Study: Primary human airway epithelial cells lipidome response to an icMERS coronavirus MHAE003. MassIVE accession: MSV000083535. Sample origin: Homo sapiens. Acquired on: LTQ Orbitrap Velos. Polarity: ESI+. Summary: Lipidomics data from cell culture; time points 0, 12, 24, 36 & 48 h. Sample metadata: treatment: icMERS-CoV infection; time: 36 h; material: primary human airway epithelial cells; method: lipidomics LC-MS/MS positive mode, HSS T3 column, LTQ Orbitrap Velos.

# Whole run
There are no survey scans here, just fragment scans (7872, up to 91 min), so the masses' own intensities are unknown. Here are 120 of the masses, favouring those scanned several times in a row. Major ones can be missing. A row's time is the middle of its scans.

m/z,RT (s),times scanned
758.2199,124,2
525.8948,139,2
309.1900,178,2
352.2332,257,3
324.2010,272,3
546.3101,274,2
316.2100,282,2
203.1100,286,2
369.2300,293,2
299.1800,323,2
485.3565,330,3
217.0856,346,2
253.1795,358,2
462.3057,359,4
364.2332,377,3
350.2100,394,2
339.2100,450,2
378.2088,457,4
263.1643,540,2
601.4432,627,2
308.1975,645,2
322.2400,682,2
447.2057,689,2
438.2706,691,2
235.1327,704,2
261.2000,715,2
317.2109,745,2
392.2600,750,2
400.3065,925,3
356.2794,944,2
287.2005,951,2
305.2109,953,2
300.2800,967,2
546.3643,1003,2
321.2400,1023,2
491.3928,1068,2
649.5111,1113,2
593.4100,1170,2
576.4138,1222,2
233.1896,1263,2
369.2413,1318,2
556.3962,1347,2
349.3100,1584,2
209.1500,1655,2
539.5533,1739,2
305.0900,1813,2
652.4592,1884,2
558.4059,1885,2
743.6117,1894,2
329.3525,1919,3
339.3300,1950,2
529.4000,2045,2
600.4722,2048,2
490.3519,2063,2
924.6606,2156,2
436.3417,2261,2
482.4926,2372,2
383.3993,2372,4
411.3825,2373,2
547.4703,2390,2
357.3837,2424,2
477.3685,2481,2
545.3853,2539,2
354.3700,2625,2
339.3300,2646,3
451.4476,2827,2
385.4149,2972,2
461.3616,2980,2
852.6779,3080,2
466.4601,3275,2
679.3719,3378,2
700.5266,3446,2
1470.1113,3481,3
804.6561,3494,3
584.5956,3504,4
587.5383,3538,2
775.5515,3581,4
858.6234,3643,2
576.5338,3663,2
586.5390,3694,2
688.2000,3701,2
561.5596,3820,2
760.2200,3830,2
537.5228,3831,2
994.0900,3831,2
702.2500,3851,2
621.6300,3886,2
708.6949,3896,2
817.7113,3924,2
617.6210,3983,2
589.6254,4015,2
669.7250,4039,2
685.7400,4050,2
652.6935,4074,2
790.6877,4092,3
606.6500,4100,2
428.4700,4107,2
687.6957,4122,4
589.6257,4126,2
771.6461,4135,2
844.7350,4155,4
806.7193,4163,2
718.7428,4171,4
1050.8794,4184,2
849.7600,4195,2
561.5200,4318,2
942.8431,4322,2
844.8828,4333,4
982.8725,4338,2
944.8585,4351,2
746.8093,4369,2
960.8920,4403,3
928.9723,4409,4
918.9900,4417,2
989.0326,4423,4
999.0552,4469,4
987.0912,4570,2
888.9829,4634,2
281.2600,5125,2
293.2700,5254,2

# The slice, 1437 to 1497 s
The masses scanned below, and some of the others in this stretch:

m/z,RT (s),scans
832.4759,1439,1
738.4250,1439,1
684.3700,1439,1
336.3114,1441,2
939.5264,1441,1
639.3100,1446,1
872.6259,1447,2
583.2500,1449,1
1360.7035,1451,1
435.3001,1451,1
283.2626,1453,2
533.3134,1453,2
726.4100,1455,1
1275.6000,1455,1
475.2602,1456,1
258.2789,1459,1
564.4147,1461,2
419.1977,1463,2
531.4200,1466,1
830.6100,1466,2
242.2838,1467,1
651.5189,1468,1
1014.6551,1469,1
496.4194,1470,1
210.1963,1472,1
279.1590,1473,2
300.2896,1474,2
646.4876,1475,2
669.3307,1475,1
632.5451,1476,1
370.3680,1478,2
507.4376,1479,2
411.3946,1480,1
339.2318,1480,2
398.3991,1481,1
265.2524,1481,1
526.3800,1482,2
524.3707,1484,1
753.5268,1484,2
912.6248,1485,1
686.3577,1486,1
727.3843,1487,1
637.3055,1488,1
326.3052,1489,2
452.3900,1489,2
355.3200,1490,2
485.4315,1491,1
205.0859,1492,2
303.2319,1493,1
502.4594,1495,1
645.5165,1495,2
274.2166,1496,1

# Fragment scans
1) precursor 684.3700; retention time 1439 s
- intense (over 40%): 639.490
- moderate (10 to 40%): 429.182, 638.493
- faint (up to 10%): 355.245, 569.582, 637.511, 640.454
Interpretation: Reads as siloxane background ion. A better scan would help confirm this. Confidence 0.93.

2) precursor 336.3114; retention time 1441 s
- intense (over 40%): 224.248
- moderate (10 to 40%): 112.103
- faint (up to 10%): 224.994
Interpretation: Ion formula C19H38N5+; adduct and structure open. A better scan would help confirm this.

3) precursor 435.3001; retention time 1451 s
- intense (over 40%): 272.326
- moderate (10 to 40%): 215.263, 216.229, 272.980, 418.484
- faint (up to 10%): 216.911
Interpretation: Ion formula C28H39N2O2+; adduct and structure open. A better scan would help confirm this. Much of the strong signal is not assigned to this ion.

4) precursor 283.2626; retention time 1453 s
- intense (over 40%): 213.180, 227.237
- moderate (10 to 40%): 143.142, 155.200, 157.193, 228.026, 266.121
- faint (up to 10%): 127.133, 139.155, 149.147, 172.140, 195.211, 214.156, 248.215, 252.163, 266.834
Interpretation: Ion formula C18H35O2+; adduct and structure open. Much of the strong signal is not assigned to this ion.

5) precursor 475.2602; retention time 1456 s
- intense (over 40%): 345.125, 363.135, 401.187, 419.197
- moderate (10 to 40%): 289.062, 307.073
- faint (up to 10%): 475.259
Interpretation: Neutral losses: C4H8 to 419.197. Ranked ion formulas (unconfirmed): C27H40O5P+ 0.41. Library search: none.

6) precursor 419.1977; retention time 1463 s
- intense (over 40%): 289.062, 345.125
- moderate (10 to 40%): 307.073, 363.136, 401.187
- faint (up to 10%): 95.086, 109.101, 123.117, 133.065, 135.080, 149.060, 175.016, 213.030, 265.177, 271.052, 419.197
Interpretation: Tentative composition C23H32O5P+. Confidence 0.68.
Assigned peaks: 109.101 C8H13+ | 175.016 C6H8O4P+ | 289.062 C15H14O4P+ | 307.073 C15H16O5P+ | 345.125 C19H22O4P+ (C4H10O lost) | 363.136 C19H24O5P+ (C4H8 lost) | 401.187 C23H30O4P+ (H2O lost) | 419.197 C23H32O5P+ (precursor)

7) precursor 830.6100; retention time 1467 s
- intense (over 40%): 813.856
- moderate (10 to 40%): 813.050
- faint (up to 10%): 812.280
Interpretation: Tentative composition C42H86NO14+. What was isolated is the M+2 isotope of that ion.

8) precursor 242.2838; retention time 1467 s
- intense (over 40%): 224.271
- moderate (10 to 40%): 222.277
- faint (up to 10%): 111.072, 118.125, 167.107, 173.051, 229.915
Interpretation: Ion formula C16H36N+; adduct and structure open.

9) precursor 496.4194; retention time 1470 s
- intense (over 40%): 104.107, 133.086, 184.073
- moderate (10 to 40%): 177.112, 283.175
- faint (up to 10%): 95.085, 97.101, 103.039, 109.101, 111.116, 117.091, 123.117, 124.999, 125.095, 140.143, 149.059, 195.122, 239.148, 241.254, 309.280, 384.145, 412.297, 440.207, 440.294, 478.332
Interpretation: Fragments with one fitting formula: 140.143 C9H18N+, 123.117 C9H15+, 109.101 C8H13+, 104.107 C5H14NO+, 97.101 C7H13+. Often a marker: 104.107 (choline); isomers are possible. Ranked ion formulas (unconfirmed): C30H55N3NaO+ 0.25. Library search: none.

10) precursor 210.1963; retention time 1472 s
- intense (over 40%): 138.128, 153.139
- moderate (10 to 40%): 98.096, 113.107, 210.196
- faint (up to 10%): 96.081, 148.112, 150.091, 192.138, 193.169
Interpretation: C12H24N3+; most likely C12H23N3 as [M+H]+. No structure assigned. Confidence 0.85.
Assigned peaks: 96.081 C6H10N+ | 98.096 C6H12N+ | 113.107 C6H13N2+ (C6H11N lost) | 138.128 C9H16N+ (C3H8N2 lost) | 153.139 C9H17N2+ (C3H7N lost) | 193.169 C12H21N2+ (NH3 lost) | 210.196 C12H24N3+ (precursor)

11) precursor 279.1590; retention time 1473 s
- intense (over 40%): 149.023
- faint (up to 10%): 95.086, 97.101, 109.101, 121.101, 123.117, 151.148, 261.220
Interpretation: [M+H]+ of C16H22O4. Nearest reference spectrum Dibutyl phthalate, CCCCOC(=O)c1ccccc1C(=O)OCCCC; the fit is partial, so an isomer is as likely.
Assigned peaks: 95.086 C7H11+ | 109.101 C8H13+ | 121.101 C9H13+ | 123.117 C9H15+ | 149.023 C8H5O3+

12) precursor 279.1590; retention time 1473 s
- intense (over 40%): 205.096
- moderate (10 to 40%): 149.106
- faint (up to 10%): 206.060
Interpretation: Ion formula C16H23O4+; adduct and structure open. A better scan would help confirm this. Much of the strong signal is not assigned to this ion.

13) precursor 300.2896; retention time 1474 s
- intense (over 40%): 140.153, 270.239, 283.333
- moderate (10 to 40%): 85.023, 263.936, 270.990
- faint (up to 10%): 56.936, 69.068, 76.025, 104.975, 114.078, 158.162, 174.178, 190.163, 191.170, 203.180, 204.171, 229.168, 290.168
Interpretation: Ion formula C18H38NO2+; adduct and structure open. Much of the strong signal is not assigned to this ion.

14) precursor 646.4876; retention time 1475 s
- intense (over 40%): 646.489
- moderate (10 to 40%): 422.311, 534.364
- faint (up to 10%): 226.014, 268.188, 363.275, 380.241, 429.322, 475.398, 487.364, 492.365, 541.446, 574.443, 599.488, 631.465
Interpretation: Ranked ion formulas (unconfirmed): C35H68NO9+ 0.32. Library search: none.

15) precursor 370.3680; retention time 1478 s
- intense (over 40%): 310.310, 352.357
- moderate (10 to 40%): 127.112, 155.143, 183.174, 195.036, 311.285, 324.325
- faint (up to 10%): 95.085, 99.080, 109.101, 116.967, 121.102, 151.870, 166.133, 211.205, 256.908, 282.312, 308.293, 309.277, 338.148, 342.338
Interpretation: Tentative composition C23H48NO2+. Confidence 0.68.
Assigned peaks: 95.085 C7H11+ | 99.080 C6H11O+ | 109.101 C8H13+ | 127.112 C8H15O+ | 155.143 C10H19O+ | 183.174 C12H23O+ | 211.205 C14H27O+ | 310.310 C20H40NO+ (C3H8O lost) | 324.325 C21H42NO+ (C2H6O lost) | 342.338 C21H44NO2+ (C2H4 lost) | 352.357 C23H46NO+ (H2O lost)

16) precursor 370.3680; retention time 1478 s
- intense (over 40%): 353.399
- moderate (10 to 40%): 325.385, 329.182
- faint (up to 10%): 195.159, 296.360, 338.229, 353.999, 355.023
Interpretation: Tentative composition C23H48NO2+. A better scan would help confirm this. Much of the strong signal is not assigned to this ion.

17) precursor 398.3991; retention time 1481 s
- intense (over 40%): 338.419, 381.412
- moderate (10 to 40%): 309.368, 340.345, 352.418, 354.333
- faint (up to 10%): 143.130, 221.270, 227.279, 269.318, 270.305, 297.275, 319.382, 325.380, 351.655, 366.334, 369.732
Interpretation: Tentative composition C25H52NO2+. A better scan would help confirm this. Much of the strong signal is not assigned to this ion.

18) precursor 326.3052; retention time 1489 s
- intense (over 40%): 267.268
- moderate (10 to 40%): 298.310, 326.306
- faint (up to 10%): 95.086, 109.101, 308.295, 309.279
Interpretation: C20H40NO2+; most likely C20H39NO2 as [M+H]+. No structure assigned. Confidence 0.74.
Assigned peaks: 267.268 C18H35O+ (C2H5NO lost) | 298.310 C19H40NO+ (CO lost) | 308.295 C20H38NO+ (H2O lost) | 326.306 C20H40NO2+ (precursor)
Structure candidates for C20H39NO2 [M+H]+, most likely first: N-(2-oxoethyl)octadecanamide, CCCCCCCCCCCCCCCCCC(=O)NCC=O, p=0.20 | not listed, p=0.80

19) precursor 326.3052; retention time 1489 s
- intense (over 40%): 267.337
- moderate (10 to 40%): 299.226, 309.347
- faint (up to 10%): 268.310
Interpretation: Ion formula C20H40NO2+; adduct and structure open. Much of the strong signal is not assigned to this ion.

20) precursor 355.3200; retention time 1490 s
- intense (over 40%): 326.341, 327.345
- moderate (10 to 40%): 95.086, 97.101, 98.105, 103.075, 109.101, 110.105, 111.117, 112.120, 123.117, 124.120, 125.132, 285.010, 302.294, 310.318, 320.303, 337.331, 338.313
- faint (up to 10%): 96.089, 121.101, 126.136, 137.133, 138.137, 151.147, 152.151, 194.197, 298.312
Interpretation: Tentative composition C22H43O3+. A better scan would help confirm this.

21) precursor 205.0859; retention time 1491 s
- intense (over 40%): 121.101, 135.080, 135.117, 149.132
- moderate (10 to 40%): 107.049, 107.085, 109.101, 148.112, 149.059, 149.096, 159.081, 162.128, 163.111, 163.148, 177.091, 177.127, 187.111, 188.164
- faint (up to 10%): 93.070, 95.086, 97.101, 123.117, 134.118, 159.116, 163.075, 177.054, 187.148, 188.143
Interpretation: Ion formula C12H13O3+; adduct and structure open.

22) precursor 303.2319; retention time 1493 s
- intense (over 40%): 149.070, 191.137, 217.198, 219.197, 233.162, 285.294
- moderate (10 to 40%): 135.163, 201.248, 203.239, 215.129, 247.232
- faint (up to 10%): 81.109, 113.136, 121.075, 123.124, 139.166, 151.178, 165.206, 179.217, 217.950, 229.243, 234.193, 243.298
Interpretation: Ion formula C20H31O2+; adduct and structure open. A better scan would help confirm this. Much of the strong signal is not assigned to this ion.

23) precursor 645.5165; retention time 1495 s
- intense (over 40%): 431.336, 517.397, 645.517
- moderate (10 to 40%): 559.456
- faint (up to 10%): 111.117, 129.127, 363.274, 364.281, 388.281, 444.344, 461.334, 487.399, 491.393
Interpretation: Reads as inorganic or metal-containing ion. A better scan would help confirm this. Confidence 0.72.

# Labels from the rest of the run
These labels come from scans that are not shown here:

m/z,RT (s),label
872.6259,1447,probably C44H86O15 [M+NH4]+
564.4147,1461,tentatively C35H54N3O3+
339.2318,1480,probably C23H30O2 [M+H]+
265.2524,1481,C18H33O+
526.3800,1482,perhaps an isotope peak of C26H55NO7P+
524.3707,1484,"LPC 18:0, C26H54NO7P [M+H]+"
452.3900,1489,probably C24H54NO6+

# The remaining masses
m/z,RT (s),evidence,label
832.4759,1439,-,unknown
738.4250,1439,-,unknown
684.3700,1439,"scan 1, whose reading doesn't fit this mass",unknown
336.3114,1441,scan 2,probably C19H38N5+
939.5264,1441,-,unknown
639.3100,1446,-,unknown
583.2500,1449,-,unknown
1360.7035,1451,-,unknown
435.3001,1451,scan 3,probably C28H39N2O2+ (the spectrum may be mixed)
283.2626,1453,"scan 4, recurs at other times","probably C18H35O2+ (the spectrum may be mixed) (perhaps background, or a peak's tail)"
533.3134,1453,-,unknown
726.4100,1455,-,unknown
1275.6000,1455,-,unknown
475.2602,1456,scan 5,unknown
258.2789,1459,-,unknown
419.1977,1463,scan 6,tentatively C23H32O5P+
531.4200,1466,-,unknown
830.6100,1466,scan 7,perhaps an isotope peak of C42H86NO14+
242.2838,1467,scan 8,probably C16H36N+
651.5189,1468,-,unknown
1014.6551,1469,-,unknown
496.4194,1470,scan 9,unknown
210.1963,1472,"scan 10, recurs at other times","probably C12H23N3 [M+H]+ (perhaps background, or a peak's tail)"
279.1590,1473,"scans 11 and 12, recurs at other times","tentatively Dibutyl phthalate or an isomer, C16H22O4 [M+H]+, usually a lab contaminant (perhaps background, or a peak's tail)"
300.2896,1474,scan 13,probably C18H38NO2+ (the spectrum may be mixed)
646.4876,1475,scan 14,unknown
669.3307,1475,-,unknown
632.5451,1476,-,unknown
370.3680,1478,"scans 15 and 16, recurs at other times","tentatively C23H48NO2+ (perhaps background, or a peak's tail)"
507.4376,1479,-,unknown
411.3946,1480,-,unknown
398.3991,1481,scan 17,tentatively C25H52NO2+ (the spectrum may be mixed)
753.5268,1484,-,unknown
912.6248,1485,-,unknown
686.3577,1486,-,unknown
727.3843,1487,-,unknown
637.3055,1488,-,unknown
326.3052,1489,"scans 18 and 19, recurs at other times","probably C20H39NO2 [M+H]+ (perhaps background, or a peak's tail)"
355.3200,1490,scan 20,tentatively C22H43O3+
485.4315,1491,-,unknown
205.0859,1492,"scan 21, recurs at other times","probably C12H13O3+ (perhaps background, or a peak's tail)"
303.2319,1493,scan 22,probably C20H31O2+ (the spectrum may be mixed)
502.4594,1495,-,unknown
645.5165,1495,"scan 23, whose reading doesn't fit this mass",unknown
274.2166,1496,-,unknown